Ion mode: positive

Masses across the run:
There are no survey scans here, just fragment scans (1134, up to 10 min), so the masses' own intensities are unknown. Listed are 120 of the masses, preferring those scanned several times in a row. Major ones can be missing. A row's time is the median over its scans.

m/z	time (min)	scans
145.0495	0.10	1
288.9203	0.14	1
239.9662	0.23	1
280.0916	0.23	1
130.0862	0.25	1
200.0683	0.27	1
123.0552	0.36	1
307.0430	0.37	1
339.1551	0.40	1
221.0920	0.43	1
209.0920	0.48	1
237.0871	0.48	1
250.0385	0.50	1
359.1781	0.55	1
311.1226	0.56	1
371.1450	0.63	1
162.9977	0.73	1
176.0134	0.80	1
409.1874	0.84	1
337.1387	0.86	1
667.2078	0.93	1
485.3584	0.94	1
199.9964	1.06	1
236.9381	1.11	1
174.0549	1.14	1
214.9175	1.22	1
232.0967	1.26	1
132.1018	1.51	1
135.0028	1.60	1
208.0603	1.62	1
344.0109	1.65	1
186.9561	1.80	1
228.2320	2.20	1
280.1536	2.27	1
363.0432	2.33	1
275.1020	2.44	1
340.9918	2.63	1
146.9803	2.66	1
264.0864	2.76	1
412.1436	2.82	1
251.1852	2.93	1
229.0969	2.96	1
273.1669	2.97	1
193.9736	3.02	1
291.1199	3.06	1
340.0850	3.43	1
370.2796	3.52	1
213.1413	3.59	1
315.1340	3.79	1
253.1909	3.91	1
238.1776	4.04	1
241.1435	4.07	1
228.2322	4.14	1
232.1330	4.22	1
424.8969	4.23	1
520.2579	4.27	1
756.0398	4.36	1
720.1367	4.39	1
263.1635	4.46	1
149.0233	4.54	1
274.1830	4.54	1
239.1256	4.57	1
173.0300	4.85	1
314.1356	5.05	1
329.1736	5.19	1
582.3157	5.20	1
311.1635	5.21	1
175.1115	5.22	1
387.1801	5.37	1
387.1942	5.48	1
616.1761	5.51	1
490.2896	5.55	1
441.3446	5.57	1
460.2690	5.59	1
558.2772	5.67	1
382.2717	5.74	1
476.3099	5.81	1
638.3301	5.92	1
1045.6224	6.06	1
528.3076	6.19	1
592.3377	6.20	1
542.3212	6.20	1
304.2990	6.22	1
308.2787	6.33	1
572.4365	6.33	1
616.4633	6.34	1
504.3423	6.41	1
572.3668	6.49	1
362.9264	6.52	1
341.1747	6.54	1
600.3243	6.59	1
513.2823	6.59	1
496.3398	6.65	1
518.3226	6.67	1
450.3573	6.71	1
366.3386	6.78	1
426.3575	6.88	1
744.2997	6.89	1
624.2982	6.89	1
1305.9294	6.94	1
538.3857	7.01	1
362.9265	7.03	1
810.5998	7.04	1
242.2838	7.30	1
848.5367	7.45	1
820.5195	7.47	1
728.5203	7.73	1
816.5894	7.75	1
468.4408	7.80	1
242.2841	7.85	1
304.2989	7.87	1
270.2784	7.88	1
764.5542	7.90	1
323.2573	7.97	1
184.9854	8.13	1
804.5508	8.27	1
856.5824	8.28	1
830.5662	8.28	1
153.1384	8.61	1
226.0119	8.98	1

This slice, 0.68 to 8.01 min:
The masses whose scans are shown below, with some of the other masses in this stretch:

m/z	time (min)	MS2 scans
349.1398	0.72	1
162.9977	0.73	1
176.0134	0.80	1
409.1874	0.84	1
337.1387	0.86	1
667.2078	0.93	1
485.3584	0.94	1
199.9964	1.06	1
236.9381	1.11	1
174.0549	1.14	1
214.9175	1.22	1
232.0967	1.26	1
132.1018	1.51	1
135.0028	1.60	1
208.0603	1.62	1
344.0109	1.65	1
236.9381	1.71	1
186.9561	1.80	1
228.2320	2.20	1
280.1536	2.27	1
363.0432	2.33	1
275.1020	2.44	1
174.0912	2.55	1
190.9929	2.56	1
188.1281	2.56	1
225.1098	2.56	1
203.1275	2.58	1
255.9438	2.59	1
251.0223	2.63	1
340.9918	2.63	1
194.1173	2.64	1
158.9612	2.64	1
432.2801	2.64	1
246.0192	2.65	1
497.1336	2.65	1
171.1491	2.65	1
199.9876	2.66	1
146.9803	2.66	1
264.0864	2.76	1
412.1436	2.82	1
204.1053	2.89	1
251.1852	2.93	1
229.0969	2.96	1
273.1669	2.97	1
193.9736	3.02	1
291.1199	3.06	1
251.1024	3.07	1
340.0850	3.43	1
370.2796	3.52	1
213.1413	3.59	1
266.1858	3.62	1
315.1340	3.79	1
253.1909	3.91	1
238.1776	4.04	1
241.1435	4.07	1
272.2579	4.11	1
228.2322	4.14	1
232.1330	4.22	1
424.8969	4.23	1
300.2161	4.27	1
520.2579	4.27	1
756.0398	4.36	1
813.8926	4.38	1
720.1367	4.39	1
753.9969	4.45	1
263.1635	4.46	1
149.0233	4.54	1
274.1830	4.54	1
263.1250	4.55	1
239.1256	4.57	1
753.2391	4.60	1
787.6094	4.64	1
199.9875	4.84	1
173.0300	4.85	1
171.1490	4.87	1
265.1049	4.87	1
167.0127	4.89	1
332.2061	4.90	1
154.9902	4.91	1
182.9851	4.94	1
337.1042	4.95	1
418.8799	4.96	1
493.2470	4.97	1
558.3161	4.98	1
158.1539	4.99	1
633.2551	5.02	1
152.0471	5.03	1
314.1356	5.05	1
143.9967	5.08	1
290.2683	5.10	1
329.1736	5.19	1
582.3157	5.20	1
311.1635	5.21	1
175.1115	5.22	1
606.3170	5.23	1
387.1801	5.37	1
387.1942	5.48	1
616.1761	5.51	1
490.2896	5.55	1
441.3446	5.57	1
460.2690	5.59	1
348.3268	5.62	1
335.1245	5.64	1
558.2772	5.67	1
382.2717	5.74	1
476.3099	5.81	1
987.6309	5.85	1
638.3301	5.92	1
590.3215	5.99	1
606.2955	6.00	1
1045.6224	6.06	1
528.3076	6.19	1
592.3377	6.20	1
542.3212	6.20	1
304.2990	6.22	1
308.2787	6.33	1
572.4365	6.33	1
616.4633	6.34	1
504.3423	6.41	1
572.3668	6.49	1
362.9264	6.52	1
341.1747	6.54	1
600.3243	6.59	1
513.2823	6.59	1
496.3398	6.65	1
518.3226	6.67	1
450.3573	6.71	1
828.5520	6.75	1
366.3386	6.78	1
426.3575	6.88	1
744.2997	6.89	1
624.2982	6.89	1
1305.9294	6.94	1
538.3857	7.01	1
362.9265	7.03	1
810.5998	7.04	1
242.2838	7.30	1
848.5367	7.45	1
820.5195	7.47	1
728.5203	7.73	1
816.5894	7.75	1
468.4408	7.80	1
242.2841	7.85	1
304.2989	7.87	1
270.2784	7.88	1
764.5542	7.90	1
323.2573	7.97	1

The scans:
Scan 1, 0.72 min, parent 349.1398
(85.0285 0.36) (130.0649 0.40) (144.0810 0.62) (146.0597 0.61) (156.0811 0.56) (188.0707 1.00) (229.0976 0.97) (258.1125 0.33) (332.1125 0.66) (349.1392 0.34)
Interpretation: Ion C17H21N2O6+, likely [M+H]+ of C17H20N2O6; structure open. (p = 0.84).
Assigned peaks:
m/z 85.0285 C4H5O2+
m/z 130.0649 C9H8N+
m/z 144.0810 C10H10N+
m/z 146.0597 C9H8NO+
m/z 156.0811 C11H10N+
m/z 188.0707 C11H10NO2+
m/z 229.0976 C13H13N2O2+
m/z 258.1125 C15H16NO3+ loss of C2H5NO3
m/z 332.1125 C17H18NO6+ loss of NH3
m/z 349.1392 precursor

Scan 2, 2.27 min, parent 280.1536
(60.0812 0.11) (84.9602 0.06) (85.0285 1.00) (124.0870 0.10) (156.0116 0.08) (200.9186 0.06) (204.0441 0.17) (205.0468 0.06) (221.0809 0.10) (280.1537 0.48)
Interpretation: Tentative composition C15H22NO4+. (p = 0.86).
Assigned peaks:
m/z 60.0812 C3H10N+
m/z 85.0285 C4H5O2+
m/z 221.0809 C12H13O4+ loss of C3H9N
m/z 280.1537 precursor

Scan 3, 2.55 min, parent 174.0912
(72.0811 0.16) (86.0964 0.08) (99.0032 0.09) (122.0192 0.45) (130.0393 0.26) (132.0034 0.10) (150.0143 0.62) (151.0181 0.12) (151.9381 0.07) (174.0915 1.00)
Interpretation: Small ions: 72.0811 C4H10N+. No formula scored well. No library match.

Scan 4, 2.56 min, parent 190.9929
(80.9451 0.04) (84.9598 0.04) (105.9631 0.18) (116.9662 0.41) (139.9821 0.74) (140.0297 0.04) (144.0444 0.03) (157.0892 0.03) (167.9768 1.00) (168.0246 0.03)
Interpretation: Reads as inorganic or metal-containing ion. (p = 0.80)

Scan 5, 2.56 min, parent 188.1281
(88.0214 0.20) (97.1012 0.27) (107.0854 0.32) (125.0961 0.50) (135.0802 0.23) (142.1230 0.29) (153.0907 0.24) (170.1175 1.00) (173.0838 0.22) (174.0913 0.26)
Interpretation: [M+H]+ of C9H17NO3; best candidate, uncertain: 9-amino-9-oxononanoic acid, NC(=O)CCCCCCCC(=O)O. (p = 0.56). Likely class: Fatty Acyls.
Candidates for C9H17NO3 [M+H]+, with the chance of each:
9-amino-9-oxononanoic acid, NC(=O)CCCCCCCC(=O)O 56%
other 44%
Assigned peaks:
m/z 97.1012 C7H13+ loss of C2H5NO3
m/z 107.0854 C8H11+
m/z 125.0961 C8H13O+ loss of CH5NO2
m/z 135.0802 C9H11O+ loss of 2 H2O + NH3
m/z 142.1230 C8H16NO+ loss of CH2O2
m/z 153.0907 C9H13O2+ loss of H2O + NH3
m/z 170.1175 C9H16NO2+ loss of H2O

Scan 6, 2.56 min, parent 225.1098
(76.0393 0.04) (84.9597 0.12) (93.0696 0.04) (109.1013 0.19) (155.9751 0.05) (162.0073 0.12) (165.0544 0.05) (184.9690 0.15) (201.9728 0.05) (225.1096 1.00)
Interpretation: Composition C10H18NaO4+; not identified further. This ion alone may not settle the call.

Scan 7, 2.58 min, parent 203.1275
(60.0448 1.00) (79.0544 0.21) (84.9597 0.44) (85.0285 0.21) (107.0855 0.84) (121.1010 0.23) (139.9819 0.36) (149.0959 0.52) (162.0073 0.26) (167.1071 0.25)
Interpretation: Ion C10H19O4+, likely [M+H]+ of C10H18O4; structure open. (p = 0.89).
Assigned peaks:
m/z 79.0544 C6H7+
m/z 85.0285 C4H5O2+
m/z 107.0855 C8H11+
m/z 121.1010 C9H13+
m/z 149.0959 C10H13O+ loss of 3 H2O
m/z 167.1071 C10H15O2+ loss of 2 H2O

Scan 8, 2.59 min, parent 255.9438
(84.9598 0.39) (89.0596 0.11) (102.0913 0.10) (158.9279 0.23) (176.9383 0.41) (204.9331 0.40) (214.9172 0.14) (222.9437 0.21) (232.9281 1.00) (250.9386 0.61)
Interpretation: Reads as inorganic or metal-containing ion. (p = 0.80)

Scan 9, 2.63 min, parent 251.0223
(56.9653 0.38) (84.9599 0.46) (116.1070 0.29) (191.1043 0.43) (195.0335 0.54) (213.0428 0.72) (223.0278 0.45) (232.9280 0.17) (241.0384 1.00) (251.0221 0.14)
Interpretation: Reads as calcium adduct ion (CaC10H11O5+). (p = 0.56)

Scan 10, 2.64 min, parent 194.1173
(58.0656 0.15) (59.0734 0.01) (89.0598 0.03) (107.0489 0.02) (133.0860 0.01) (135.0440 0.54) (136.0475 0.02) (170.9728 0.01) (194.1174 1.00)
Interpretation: [M]+ of C11H16NO2; best candidate, uncertain: (4-carboxyphenyl)methyl-trimethylazanium, C[N+](C)(C)Cc1ccc(C(=O)O)cc1. (p = 0.58).
Candidates for C11H16NO2 [M]+, with the chance of each:
(4-carboxyphenyl)methyl-trimethylazanium, C[N+](C)(C)Cc1ccc(C(=O)O)cc1 58%
(3-carboxyphenyl)methyl-trimethylazanium, C[N+](C)(C)Cc1cccc(C(=O)O)c1 6%
other 36%
Assigned peaks:
m/z 58.0656 C3H8N+
m/z 107.0489 C7H7O+ loss of C4H9NO
m/z 135.0440 C8H7O2+ loss of C3H9N
m/z 194.1174 precursor

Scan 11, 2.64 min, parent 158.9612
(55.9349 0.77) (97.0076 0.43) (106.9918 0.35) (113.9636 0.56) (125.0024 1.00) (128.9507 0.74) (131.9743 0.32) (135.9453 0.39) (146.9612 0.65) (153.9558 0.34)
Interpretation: Reads as inorganic or metal-containing ion. (p = 0.80)

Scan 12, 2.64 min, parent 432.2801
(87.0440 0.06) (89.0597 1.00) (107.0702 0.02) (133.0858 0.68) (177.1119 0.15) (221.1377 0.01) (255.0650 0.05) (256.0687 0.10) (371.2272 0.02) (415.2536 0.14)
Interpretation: [M+NH4]+ of C18H38O10, probably Nonaethylene glycol, OCCOCCOCCOCCOCCOCCOCCOCCOCCO. (p = 0.71). Likely class: Organooxygen compounds.
Candidates for C18H38O10 [M+NH4]+, with the chance of each:
Nonaethylene glycol, OCCOCCOCCOCCOCCOCCOCCOCCOCCO 71%
other 29%
Assigned peaks:
m/z 87.0440 C4H7O2+
m/z 89.0597 C4H9O2+ from *CCOCCO
m/z 133.0858 C6H13O3+ from *CCOCCOCCO
m/z 177.1119 C8H17O4+ from *CCOCCOCCOCCO
m/z 415.2536 C18H39O10+ loss of NH3

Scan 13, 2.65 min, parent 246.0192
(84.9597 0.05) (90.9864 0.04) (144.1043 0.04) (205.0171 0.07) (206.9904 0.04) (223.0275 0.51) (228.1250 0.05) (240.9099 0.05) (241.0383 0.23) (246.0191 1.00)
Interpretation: Reads as metal adduct ion. A better scan would help confirm this. (p = 0.75)

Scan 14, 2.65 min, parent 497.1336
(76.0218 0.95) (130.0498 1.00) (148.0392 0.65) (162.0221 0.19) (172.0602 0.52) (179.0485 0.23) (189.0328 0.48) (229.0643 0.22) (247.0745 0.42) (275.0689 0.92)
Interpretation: Ion C20H25N4O9S+, likely [M+H]+ of C20H24N4O9S; structure open. (p = 0.80). Likely class: Carboxylic acids and derivatives.
Assigned peaks:
m/z 76.0218 C2H6NS+
m/z 130.0498 C5H8NO3+
m/z 148.0392 C8H6NO2+
m/z 162.0221 C5H8NO3S+
m/z 172.0602 C7H10NO4+
m/z 275.0689 C10H15N2O5S+

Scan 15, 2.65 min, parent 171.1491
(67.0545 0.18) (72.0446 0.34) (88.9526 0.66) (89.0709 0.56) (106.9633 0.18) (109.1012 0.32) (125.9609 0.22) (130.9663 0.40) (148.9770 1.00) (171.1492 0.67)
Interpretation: Ion C9H19N2O+, likely [M+H]+ of C9H18N2O; structure open. Some main peaks are unassigned, so the spectrum may be mixed.

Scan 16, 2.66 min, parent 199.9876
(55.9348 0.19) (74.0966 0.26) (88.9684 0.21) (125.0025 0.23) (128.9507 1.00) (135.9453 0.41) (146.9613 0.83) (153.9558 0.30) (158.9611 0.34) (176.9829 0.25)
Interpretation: Reads as inorganic or metal-containing ion. (p = 0.80)

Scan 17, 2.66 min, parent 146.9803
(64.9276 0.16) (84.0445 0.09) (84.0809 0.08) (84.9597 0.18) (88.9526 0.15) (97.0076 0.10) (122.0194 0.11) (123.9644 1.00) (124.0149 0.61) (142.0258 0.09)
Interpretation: No formula scored well. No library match.

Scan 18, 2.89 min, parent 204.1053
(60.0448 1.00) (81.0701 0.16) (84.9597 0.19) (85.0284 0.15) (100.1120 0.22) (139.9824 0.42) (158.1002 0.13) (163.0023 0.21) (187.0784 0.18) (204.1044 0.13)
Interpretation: Ion C9H18NO2S+, likely [M+H]+ of C9H17NO2S; structure open. (p = 0.79). Likely class: Carboxylic acids and derivatives. A better scan would help confirm this.
Candidates for C9H17NO2S [M+H]+, with the chance of each:
2-pentyl-1,3-thiazolidine-4-carboxylic acid, CCCCCC1NC(C(=O)O)CS1 41%
2-pentan-2-yl-1,3-thiazolidine-4-carboxylic acid, CCCC(C)C1NC(C(=O)O)CS1 5%
other 54%
Assigned peaks:
m/z 60.0448 C2H6NO+
m/z 81.0701 C6H9+
m/z 85.0284 C4H5O2+
m/z 100.1120 C6H14N+
m/z 158.1002 C8H16NS+ loss of CH2O2
m/z 187.0784 C9H15O2S+ loss of NH3
m/z 204.1044 precursor

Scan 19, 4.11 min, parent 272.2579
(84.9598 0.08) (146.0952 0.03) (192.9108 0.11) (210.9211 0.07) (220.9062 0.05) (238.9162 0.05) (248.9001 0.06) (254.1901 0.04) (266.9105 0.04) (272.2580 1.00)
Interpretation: Tentative composition C16H34NO2+. This ion alone may not settle the call.

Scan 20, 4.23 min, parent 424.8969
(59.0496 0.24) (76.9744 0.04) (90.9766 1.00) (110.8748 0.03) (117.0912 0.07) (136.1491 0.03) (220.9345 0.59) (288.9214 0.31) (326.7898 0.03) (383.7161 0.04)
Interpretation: Small ions: 117.0912 C6H13O2+, 59.0496 C3H7O+. No formula scored well. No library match.

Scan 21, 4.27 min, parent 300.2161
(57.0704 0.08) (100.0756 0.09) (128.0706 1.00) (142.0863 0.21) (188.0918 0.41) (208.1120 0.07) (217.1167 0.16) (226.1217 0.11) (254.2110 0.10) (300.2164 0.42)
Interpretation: Tentative composition C16H30NO4+. A better scan would help confirm this. (p = 0.72).
Candidates for C16H29NO4 [M+H]+, with the chance of each:
4-(2-ethylhexoxy)-4-oxo-2-pyrrolidin-1-ylbutanoic acid, CCCCC(CC)COC(=O)CC(C(=O)O)N1CCCC1 14%
CCCCC(CC)COC(=O)CCN1CCCC1C(=O)O (in silico) 5%
other 81%
Assigned peaks:
m/z 57.0704 C4H9+
m/z 100.0756 C5H10NO+
m/z 128.0706 C6H10NO2+
m/z 142.0863 C7H12NO2+
m/z 188.0918 C8H14NO4+
m/z 254.2110 C15H28NO2+ loss of CH2O2
m/z 300.2164 precursor

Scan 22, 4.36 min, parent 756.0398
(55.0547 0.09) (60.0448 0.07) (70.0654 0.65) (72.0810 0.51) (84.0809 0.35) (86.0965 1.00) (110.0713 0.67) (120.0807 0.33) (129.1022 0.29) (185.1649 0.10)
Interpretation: Small ions: 129.1022 C6H13N2O+, 120.0807 C8H10N+, 110.0713 C5H8N3+, 86.0965 C5H12N+, 84.0809 C5H10N+, 72.0810 C4H10N+, 70.0654 C4H8N+, 60.0448 C2H6NO+, 55.0547 C4H7+. Often a marker: 120.0807 (phenylalanine immonium), 110.0713 (histidine immonium), 86.0965 (leucine or isoleucine immonium); isomers are possible. No formula scored well. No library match.

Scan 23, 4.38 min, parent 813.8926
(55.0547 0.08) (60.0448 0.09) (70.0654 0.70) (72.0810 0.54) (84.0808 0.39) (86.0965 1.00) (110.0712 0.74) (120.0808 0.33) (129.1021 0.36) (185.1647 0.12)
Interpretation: Small ions: 129.1021 C6H13N2O+, 120.0808 C8H10N+, 110.0712 C5H8N3+, 86.0965 C5H12N+, 84.0808 C5H10N+, 72.0810 C4H10N+, 70.0654 C4H8N+, 60.0448 C2H6NO+, 55.0547 C4H7+. Often a marker: 120.0808 (phenylalanine immonium), 110.0712 (histidine immonium), 84.0808 (lysine or pipecolate immonium); isomers are possible. No formula scored well. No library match.

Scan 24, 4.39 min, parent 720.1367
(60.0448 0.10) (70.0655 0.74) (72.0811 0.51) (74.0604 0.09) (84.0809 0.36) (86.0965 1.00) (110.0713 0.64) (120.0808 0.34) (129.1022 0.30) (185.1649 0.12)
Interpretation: Small ions: 129.1022 C6H13N2O+, 120.0808 C8H10N+, 110.0713 C5H8N3+, 86.0965 C5H12N+, 84.0809 C5H10N+, 74.0604 C3H8NO+, 72.0811 C4H10N+, 70.0655 C4H8N+, 60.0448 C2H6NO+. Often a marker: 120.0808 (phenylalanine immonium), 110.0713 (histidine immonium), 86.0965 (leucine or isoleucine immonium); isomers are possible. No formula scored well. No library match.

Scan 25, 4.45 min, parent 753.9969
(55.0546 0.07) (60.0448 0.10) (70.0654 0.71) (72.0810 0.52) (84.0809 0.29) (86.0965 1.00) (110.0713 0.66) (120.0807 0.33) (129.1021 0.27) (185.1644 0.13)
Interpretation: Small ions: 129.1021 C6H13N2O+, 120.0807 C8H10N+, 110.0713 C5H8N3+, 86.0965 C5H12N+, 84.0809 C5H10N+, 72.0810 C4H10N+, 70.0654 C4H8N+, 60.0448 C2H6NO+, 55.0546 C4H7+. Often a marker: 120.0807 (phenylalanine immonium), 110.0713 (histidine immonium), 86.0965 (leucine or isoleucine immonium); isomers are possible. No formula scored well. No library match.

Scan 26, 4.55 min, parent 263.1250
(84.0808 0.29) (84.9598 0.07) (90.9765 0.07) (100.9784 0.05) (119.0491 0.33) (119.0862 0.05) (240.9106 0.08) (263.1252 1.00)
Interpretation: Small ions: 119.0862 C9H11+, 84.0808 C5H10N+. Often a marker: 84.0808 (lysine or pipecolate immonium); isomers are possible. No formula scored well. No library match.

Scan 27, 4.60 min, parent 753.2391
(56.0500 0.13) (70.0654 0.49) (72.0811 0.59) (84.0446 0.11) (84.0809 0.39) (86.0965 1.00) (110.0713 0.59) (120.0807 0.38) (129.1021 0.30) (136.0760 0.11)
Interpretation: Small ions: 136.0760 C8H10NO+, 129.1021 C6H13N2O+, 120.0807 C8H10N+, 110.0713 C5H8N3+, 86.0965 C5H12N+, 84.0809 C5H10N+, 84.0446 C4H6NO+, 72.0811 C4H10N+, 70.0654 C4H8N+, 56.0500 C3H6N+. Often a marker: 120.0807 (phenylalanine immonium), 110.0713 (histidine immonium), 86.0965 (leucine or isoleucine immonium); isomers are possible. No formula scored well. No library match.

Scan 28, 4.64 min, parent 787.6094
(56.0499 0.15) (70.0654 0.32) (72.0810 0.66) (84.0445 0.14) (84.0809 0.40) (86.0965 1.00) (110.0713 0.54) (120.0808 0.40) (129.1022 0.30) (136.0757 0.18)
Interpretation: Small ions: 136.0757 C8H10NO+, 129.1022 C6H13N2O+, 120.0808 C8H10N+, 110.0713 C5H8N3+, 86.0965 C5H12N+, 84.0809 C5H10N+, 84.0445 C4H6NO+, 72.0810 C4H10N+, 70.0654 C4H8N+, 56.0499 C3H6N+. Often a marker: 136.0757 (tyrosine immonium), 120.0808 (phenylalanine immonium), 110.0713 (histidine immonium); isomers are possible. No formula scored well. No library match.

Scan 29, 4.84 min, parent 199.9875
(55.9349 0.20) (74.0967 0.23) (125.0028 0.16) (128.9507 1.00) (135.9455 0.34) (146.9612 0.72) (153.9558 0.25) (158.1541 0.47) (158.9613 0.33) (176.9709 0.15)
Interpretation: Reads as inorganic or metal-containing ion. (p = 0.80)

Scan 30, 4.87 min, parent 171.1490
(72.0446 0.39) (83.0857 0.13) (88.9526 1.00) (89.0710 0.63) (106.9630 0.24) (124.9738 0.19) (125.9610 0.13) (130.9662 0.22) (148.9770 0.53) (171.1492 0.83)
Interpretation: Ion C9H19N2O+, likely [M+H]+ of C9H18N2O; structure open. Some main peaks are unassigned, so the spectrum may be mixed.

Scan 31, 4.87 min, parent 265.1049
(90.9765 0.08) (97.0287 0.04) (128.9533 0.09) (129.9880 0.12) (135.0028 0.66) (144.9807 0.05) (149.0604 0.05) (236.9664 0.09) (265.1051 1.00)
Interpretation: Tentative composition C12H18NaO5+. This ion alone may not settle the call.

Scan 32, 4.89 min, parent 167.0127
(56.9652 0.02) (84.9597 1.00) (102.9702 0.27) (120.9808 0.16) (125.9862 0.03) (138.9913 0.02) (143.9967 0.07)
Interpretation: Reads as inorganic or metal-containing ion. (p = 0.80)

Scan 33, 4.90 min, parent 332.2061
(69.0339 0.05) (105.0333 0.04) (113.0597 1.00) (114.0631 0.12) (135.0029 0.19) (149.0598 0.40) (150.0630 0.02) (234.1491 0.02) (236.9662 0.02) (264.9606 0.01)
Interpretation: Tentative composition C16H30NO6+. (p = 0.70).
Candidates for C16H26O6 [M+NH4]+, with the chance of each:
C=C(C)C(=O)OCCOCCCCOCCOC(=O)C(=C)C 38%
other 62%
Assigned peaks:
m/z 69.0339 C4H5O+
m/z 113.0597 C6H9O2+
m/z 149.0598 C9H9O2+

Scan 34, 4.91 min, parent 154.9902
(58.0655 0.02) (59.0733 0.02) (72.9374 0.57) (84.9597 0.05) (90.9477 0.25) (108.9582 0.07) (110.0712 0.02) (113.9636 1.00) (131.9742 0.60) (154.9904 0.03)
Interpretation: Reads as inorganic or metal-containing ion. (p = 0.80)

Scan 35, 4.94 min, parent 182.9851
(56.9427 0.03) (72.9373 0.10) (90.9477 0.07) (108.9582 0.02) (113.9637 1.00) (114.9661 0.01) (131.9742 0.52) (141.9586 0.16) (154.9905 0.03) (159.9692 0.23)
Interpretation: Reads as inorganic or metal-containing ion. (p = 0.80)

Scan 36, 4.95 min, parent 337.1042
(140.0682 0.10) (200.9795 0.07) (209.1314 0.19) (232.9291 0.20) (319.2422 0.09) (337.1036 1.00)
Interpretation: Composition C18H18NaO5+; not identified further. This ion alone may not settle the call.

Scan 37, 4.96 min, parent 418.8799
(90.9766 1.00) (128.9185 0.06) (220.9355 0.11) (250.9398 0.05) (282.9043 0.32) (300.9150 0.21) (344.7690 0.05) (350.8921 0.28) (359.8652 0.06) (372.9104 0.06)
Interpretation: Reads as inorganic or metal-containing ion. (p = 0.80)

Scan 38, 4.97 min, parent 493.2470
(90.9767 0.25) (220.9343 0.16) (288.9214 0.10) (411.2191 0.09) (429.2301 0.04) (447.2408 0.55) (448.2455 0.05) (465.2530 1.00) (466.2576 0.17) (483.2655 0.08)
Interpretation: Mass differences fit CO to 465.2530, CH2O2 to 447.2408. No formula scored well. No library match.

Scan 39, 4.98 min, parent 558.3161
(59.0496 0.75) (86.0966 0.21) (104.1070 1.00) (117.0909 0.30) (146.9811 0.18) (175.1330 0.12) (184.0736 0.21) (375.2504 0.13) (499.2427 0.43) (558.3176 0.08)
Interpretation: Ion C26H50NNaO8P+, likely [M+Na]+ of C26H50NO8P; structure open. (p = 0.90). Likely class: Glycerophospholipids. A better scan would help confirm this.
Assigned peaks:
m/z 59.0496 C3H7O+
m/z 86.0966 C5H12N+
m/z 104.1070 C5H14NO+
m/z 117.0909 C6H13O2+
m/z 146.9811 C2H5NaO4P+
m/z 175.1330 C9H19O3+
m/z 375.2504 C21H36NaO4+
m/z 499.2427 C23H41NaO8P+ loss of C3H9N
m/z 558.3176 precursor

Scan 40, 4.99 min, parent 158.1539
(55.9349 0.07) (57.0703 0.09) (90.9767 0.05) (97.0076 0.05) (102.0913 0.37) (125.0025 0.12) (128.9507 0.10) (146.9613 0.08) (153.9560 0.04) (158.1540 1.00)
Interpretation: Ion C9H20NO+, likely [M+H]+ of C9H19NO; structure open.

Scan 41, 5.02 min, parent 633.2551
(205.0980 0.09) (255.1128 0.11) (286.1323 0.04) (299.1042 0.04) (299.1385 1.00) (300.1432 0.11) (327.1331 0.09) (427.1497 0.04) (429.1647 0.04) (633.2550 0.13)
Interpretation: Tentative composition C33H37N4O9+. (p = 0.66).
Assigned peaks:
m/z 205.0980 C11H13N2O2+
m/z 255.1128 C15H15N2O2+
m/z 299.1385 C17H19N2O3+
m/z 327.1331 C18H19N2O4+
m/z 427.1497 C22H23N2O7+
m/z 429.1647 C22H25N2O7+
m/z 633.2550 precursor

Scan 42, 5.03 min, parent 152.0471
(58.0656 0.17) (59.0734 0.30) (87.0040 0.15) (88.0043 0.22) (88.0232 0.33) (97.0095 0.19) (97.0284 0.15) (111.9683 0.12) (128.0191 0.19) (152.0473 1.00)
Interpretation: Tentative composition C6H11KNO+. This ion alone may not settle the call.

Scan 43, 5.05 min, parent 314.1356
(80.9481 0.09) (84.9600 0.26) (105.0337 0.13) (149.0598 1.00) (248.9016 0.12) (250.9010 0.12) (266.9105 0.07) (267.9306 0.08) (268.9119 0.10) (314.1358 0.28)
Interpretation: Tentative composition C16H21NNaO4+. This ion alone may not settle the call. (p = 0.76).
Assigned peaks:
m/z 105.0337 C7H5O+
m/z 149.0598 C9H9O2+
m/z 314.1358 precursor

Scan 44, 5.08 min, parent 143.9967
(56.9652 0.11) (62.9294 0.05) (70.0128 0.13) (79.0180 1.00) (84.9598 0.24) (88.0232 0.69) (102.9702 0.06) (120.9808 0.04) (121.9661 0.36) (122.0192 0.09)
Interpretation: Reads as inorganic or metal-containing ion. A better scan would help confirm this. (p = 0.78)

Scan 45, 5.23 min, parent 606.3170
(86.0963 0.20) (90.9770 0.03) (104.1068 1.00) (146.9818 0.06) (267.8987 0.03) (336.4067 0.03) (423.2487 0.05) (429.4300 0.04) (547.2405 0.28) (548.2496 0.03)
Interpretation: A weak lead: LPC 22:6;O, C30H50NO8P, [M+Na]+. (p = 0.58).
Assigned peaks:
m/z 86.0963 C5H12N+
m/z 104.1068 C5H14NO+
m/z 146.9818 C2H5NaO4P+
m/z 423.2487 C18H41NaO7P+

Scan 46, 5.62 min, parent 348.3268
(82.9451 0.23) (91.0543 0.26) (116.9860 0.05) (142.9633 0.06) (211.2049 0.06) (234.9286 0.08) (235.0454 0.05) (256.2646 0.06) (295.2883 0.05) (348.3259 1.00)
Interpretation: Tentative composition C23H42NO+. A better scan would help confirm this.

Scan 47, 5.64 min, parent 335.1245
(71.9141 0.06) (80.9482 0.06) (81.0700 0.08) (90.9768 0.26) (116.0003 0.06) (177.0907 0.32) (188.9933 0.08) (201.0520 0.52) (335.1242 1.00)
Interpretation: Tentative composition C19H20NaO4+. A better scan would help confirm this. (p = 0.70).
Assigned peaks:
m/z 81.0700 C6H9+
m/z 177.0907 C11H13O2+
m/z 201.0520 C10H10NaO3+
m/z 335.1242 precursor

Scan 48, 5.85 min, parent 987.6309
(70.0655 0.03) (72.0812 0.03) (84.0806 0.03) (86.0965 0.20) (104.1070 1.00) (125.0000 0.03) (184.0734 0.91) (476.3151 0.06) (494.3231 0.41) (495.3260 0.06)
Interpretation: Small ions: 104.1070 C5H14NO+, 86.0965 C5H12N+. Often a marker: 104.1070 (choline); isomers are possible. No formula scored well. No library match.

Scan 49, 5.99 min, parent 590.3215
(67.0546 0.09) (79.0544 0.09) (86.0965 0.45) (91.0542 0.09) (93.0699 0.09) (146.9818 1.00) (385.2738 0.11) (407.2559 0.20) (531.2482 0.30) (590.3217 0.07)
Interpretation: A weak lead: LPC 22:6, C30H50NO7P, [M+Na]+. (p = 0.60).
Assigned peaks:
m/z 67.0546 C5H7+
m/z 79.0544 C6H7+
m/z 86.0965 C5H12N+
m/z 91.0542 C7H7+
m/z 93.0699 C7H9+
m/z 146.9818 C2H5NaO4P+
m/z 385.2738 C25H37O3+
m/z 531.2482 C27H41NaO7P+ loss of C3H9N
m/z 590.3217 precursor

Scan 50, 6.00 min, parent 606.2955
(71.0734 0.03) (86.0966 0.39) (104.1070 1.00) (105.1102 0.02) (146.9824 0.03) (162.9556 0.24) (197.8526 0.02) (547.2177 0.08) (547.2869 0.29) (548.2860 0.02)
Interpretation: Comes out with scan 49, and together they fit one molecule, C30H50NO7P, as [M+Na]+ there and [M+K]+ here. A weak lead: LPC 22:6, C30H50NO7P, [M+K]+. This ion alone may not settle the call. (p = 0.59).
Assigned peaks:
m/z 86.0966 C5H12N+
m/z 104.1070 C5H14NO+
m/z 162.9556 C2H5KO4P+

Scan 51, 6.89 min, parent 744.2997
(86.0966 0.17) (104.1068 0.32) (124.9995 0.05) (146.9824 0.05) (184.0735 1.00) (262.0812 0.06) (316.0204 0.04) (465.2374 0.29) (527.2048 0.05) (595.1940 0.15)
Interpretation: Small ions: 104.1068 C5H14NO+, 86.0966 C5H12N+. Often a marker: 104.1068 (choline); isomers are possible. No formula scored well. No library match.

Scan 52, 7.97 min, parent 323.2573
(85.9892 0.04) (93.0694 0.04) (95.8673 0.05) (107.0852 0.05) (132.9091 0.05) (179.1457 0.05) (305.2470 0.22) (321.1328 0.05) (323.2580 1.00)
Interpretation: Tentative composition C20H35O3+. (p = 0.88).
Assigned peaks:
m/z 93.0694 C7H9+
m/z 107.0852 C8H11+
m/z 305.2470 C20H33O2+ loss of H2O
m/z 323.2580 precursor

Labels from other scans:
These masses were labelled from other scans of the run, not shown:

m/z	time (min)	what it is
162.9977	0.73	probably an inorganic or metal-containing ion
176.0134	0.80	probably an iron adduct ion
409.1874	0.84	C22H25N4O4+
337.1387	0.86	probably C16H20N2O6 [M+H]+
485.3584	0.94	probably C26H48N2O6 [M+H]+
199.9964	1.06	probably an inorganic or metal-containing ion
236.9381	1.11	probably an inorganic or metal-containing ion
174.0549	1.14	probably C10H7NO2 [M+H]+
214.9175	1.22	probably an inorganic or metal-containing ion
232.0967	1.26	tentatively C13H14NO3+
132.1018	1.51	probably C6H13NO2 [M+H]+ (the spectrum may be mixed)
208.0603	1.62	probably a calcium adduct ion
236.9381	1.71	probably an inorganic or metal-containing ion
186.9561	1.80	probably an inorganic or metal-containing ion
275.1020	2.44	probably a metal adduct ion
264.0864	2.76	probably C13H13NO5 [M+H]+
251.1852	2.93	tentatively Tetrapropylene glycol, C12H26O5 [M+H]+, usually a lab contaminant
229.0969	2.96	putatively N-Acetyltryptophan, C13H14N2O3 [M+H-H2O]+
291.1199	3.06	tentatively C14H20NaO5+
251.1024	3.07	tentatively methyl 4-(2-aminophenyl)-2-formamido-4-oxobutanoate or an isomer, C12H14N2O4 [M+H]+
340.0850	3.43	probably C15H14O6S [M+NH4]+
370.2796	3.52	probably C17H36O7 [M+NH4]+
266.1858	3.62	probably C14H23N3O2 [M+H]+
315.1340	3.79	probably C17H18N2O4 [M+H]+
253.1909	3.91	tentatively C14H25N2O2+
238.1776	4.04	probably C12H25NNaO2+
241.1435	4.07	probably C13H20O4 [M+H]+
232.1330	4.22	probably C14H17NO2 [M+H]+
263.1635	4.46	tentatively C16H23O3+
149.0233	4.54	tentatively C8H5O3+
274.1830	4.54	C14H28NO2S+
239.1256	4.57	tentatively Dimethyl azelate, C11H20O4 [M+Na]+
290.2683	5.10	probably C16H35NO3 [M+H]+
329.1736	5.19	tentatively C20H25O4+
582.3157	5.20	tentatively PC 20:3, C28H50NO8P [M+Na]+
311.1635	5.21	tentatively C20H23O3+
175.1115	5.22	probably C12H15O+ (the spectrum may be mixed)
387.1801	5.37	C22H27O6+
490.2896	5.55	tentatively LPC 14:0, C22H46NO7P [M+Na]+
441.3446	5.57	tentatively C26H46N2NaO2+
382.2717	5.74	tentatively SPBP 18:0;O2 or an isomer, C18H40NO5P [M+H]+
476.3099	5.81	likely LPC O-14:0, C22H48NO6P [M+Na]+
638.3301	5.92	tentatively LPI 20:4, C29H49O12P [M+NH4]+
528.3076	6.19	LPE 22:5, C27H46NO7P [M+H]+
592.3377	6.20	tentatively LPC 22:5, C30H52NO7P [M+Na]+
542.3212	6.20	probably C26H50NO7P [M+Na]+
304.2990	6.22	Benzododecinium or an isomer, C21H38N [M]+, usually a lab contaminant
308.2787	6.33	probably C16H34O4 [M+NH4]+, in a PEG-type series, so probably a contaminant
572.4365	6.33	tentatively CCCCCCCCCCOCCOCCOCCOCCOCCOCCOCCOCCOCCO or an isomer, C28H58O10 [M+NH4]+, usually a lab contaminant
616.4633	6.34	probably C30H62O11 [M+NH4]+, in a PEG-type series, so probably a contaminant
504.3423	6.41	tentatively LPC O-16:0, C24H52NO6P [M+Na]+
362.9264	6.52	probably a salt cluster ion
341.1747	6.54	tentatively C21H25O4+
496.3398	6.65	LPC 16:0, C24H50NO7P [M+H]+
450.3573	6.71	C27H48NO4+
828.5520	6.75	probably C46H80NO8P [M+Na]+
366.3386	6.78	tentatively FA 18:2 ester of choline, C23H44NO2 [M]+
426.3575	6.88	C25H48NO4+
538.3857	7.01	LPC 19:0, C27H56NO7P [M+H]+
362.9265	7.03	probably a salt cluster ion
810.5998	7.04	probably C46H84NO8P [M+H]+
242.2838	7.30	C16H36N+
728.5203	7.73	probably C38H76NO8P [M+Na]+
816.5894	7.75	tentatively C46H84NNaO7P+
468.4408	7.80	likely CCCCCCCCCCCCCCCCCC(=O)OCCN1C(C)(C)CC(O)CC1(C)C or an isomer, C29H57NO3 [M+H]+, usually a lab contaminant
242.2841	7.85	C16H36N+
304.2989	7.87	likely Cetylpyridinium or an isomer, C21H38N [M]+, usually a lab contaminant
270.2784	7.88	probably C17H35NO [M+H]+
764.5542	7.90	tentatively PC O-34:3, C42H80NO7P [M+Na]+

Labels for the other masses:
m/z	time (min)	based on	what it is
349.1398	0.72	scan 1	probably C17H20N2O6 [M+H]+
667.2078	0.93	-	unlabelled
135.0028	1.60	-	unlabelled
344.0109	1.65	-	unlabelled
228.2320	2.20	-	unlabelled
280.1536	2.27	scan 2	tentatively C15H22NO4+
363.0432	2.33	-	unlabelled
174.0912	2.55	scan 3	unlabelled
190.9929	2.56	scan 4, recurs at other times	probably an inorganic or metal-containing ion (perhaps background, or a peak's tail)
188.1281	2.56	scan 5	tentatively 9-amino-9-oxononanoic acid, C9H17NO3 [M+H]+
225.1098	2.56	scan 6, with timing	probably [M+Na]+ of the molecule that gives 203.1275 (C10H18O4)
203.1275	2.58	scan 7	probably C10H18O4 [M+H]+
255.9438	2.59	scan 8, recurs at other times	probably an inorganic or metal-containing ion (perhaps background, or a peak's tail)
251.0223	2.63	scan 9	probably a calcium adduct ion
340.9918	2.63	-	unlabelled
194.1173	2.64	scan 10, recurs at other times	tentatively (4-carboxyphenyl)methyl-trimethylazanium, C11H16NO2 [M]+, usually a lab contaminant (perhaps background, or a peak's tail)
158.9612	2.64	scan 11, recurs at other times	probably an inorganic or metal-containing ion (perhaps background, or a peak's tail)
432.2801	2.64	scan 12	likely Nonaethylene glycol, C18H38O10 [M+NH4]+, usually a lab contaminant
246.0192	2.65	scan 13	probably a metal adduct ion
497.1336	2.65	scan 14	probably C20H24N4O9S [M+H]+
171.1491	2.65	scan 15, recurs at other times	probably C9H18N2O [M+H]+ (the spectrum may be mixed) (perhaps background, or a peak's tail)
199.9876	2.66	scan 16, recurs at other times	probably an inorganic or metal-containing ion (perhaps background, or a peak's tail)
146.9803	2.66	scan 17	unlabelled
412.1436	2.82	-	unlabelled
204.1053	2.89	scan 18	probably C9H17NO2S [M+H]+
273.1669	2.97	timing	probably [M+Na]+ of the molecule that gives 251.1852 (tentatively Tetrapropylene glycol), usually a lab contaminant
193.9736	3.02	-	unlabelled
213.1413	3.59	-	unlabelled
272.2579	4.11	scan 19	tentatively C16H34NO2+
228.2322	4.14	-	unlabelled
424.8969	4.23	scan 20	unlabelled
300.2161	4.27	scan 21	tentatively C16H30NO4+
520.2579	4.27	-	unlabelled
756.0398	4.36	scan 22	unlabelled
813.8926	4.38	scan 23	unlabelled
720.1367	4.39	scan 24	unlabelled
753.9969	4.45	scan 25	unlabelled
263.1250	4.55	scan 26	unlabelled
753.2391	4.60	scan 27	unlabelled
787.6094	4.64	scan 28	unlabelled
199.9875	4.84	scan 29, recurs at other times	probably an inorganic or metal-containing ion (perhaps background, or a peak's tail)
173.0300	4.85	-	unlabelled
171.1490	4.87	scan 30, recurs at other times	probably C9H18N2O [M+H]+ (the spectrum may be mixed) (perhaps background, or a peak's tail)
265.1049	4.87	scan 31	tentatively C12H18NaO5+
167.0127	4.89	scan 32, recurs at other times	probably an inorganic or metal-containing ion (perhaps background, or a peak's tail)
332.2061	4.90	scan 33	tentatively C16H30NO6+
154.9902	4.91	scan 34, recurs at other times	probably an inorganic or metal-containing ion (perhaps background, or a peak's tail)
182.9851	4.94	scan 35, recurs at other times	probably an inorganic or metal-containing ion (perhaps background, or a peak's tail)
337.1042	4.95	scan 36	probably C18H18NaO5+
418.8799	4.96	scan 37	probably an inorganic or metal-containing ion
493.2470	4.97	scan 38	unlabelled
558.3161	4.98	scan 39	probably C26H50NO8P [M+Na]+
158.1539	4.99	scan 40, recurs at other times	probably C9H19NO [M+H]+ (perhaps background, or a peak's tail)
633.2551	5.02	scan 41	tentatively C33H37N4O9+
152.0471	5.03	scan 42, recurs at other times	tentatively C6H11KNO+ (perhaps background, or a peak's tail)
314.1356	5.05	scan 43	tentatively C16H21NNaO4+
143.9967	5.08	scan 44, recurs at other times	probably an inorganic or metal-containing ion (perhaps background, or a peak's tail)
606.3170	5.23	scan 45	tentatively LPC 22:6;O, C30H50NO8P [M+Na]+
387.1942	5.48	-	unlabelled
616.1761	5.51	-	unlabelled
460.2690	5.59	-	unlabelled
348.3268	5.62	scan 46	tentatively C23H42NO+
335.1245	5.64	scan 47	tentatively C19H20NaO4+
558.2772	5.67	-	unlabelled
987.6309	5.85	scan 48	unlabelled
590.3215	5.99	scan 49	tentatively LPC 22:6, C30H50NO7P [M+Na]+
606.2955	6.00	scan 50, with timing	probably [M+K]+ of the molecule that gives 590.3215 (tentatively LPC 22:6)
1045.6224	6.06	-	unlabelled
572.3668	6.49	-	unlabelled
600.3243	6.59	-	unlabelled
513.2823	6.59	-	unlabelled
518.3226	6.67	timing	probably [M+Na]+ of the molecule that gives 496.3398 (LPC 16:0)
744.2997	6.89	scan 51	unlabelled
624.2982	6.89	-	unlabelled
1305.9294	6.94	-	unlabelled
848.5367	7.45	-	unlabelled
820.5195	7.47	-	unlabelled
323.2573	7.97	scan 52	tentatively C20H35O3+

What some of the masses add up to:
- At 2.58 min, 2 masses probably come from one molecule, C10H18O4: 203.1275 [M+H]+ and 225.1098 [M+Na]+.
- At 2.93 min, 2 masses probably come from one molecule, tentatively Tetrapropylene glycol (C12H26O5), usually a lab contaminant: 251.1852 [M+H]+ and 273.1669 [M+Na]+.
- At 5.99 min, 2 masses probably come from one molecule, tentatively LPC 22:6 (C30H50NO7P): 590.3215 [M+Na]+ and 606.2955 [M+K]+.
- At 6.65 min, 2 masses probably come from one molecule, LPC 16:0 (C24H50NO7P): 496.3398 [M+H]+ and 518.3226 [M+Na]+.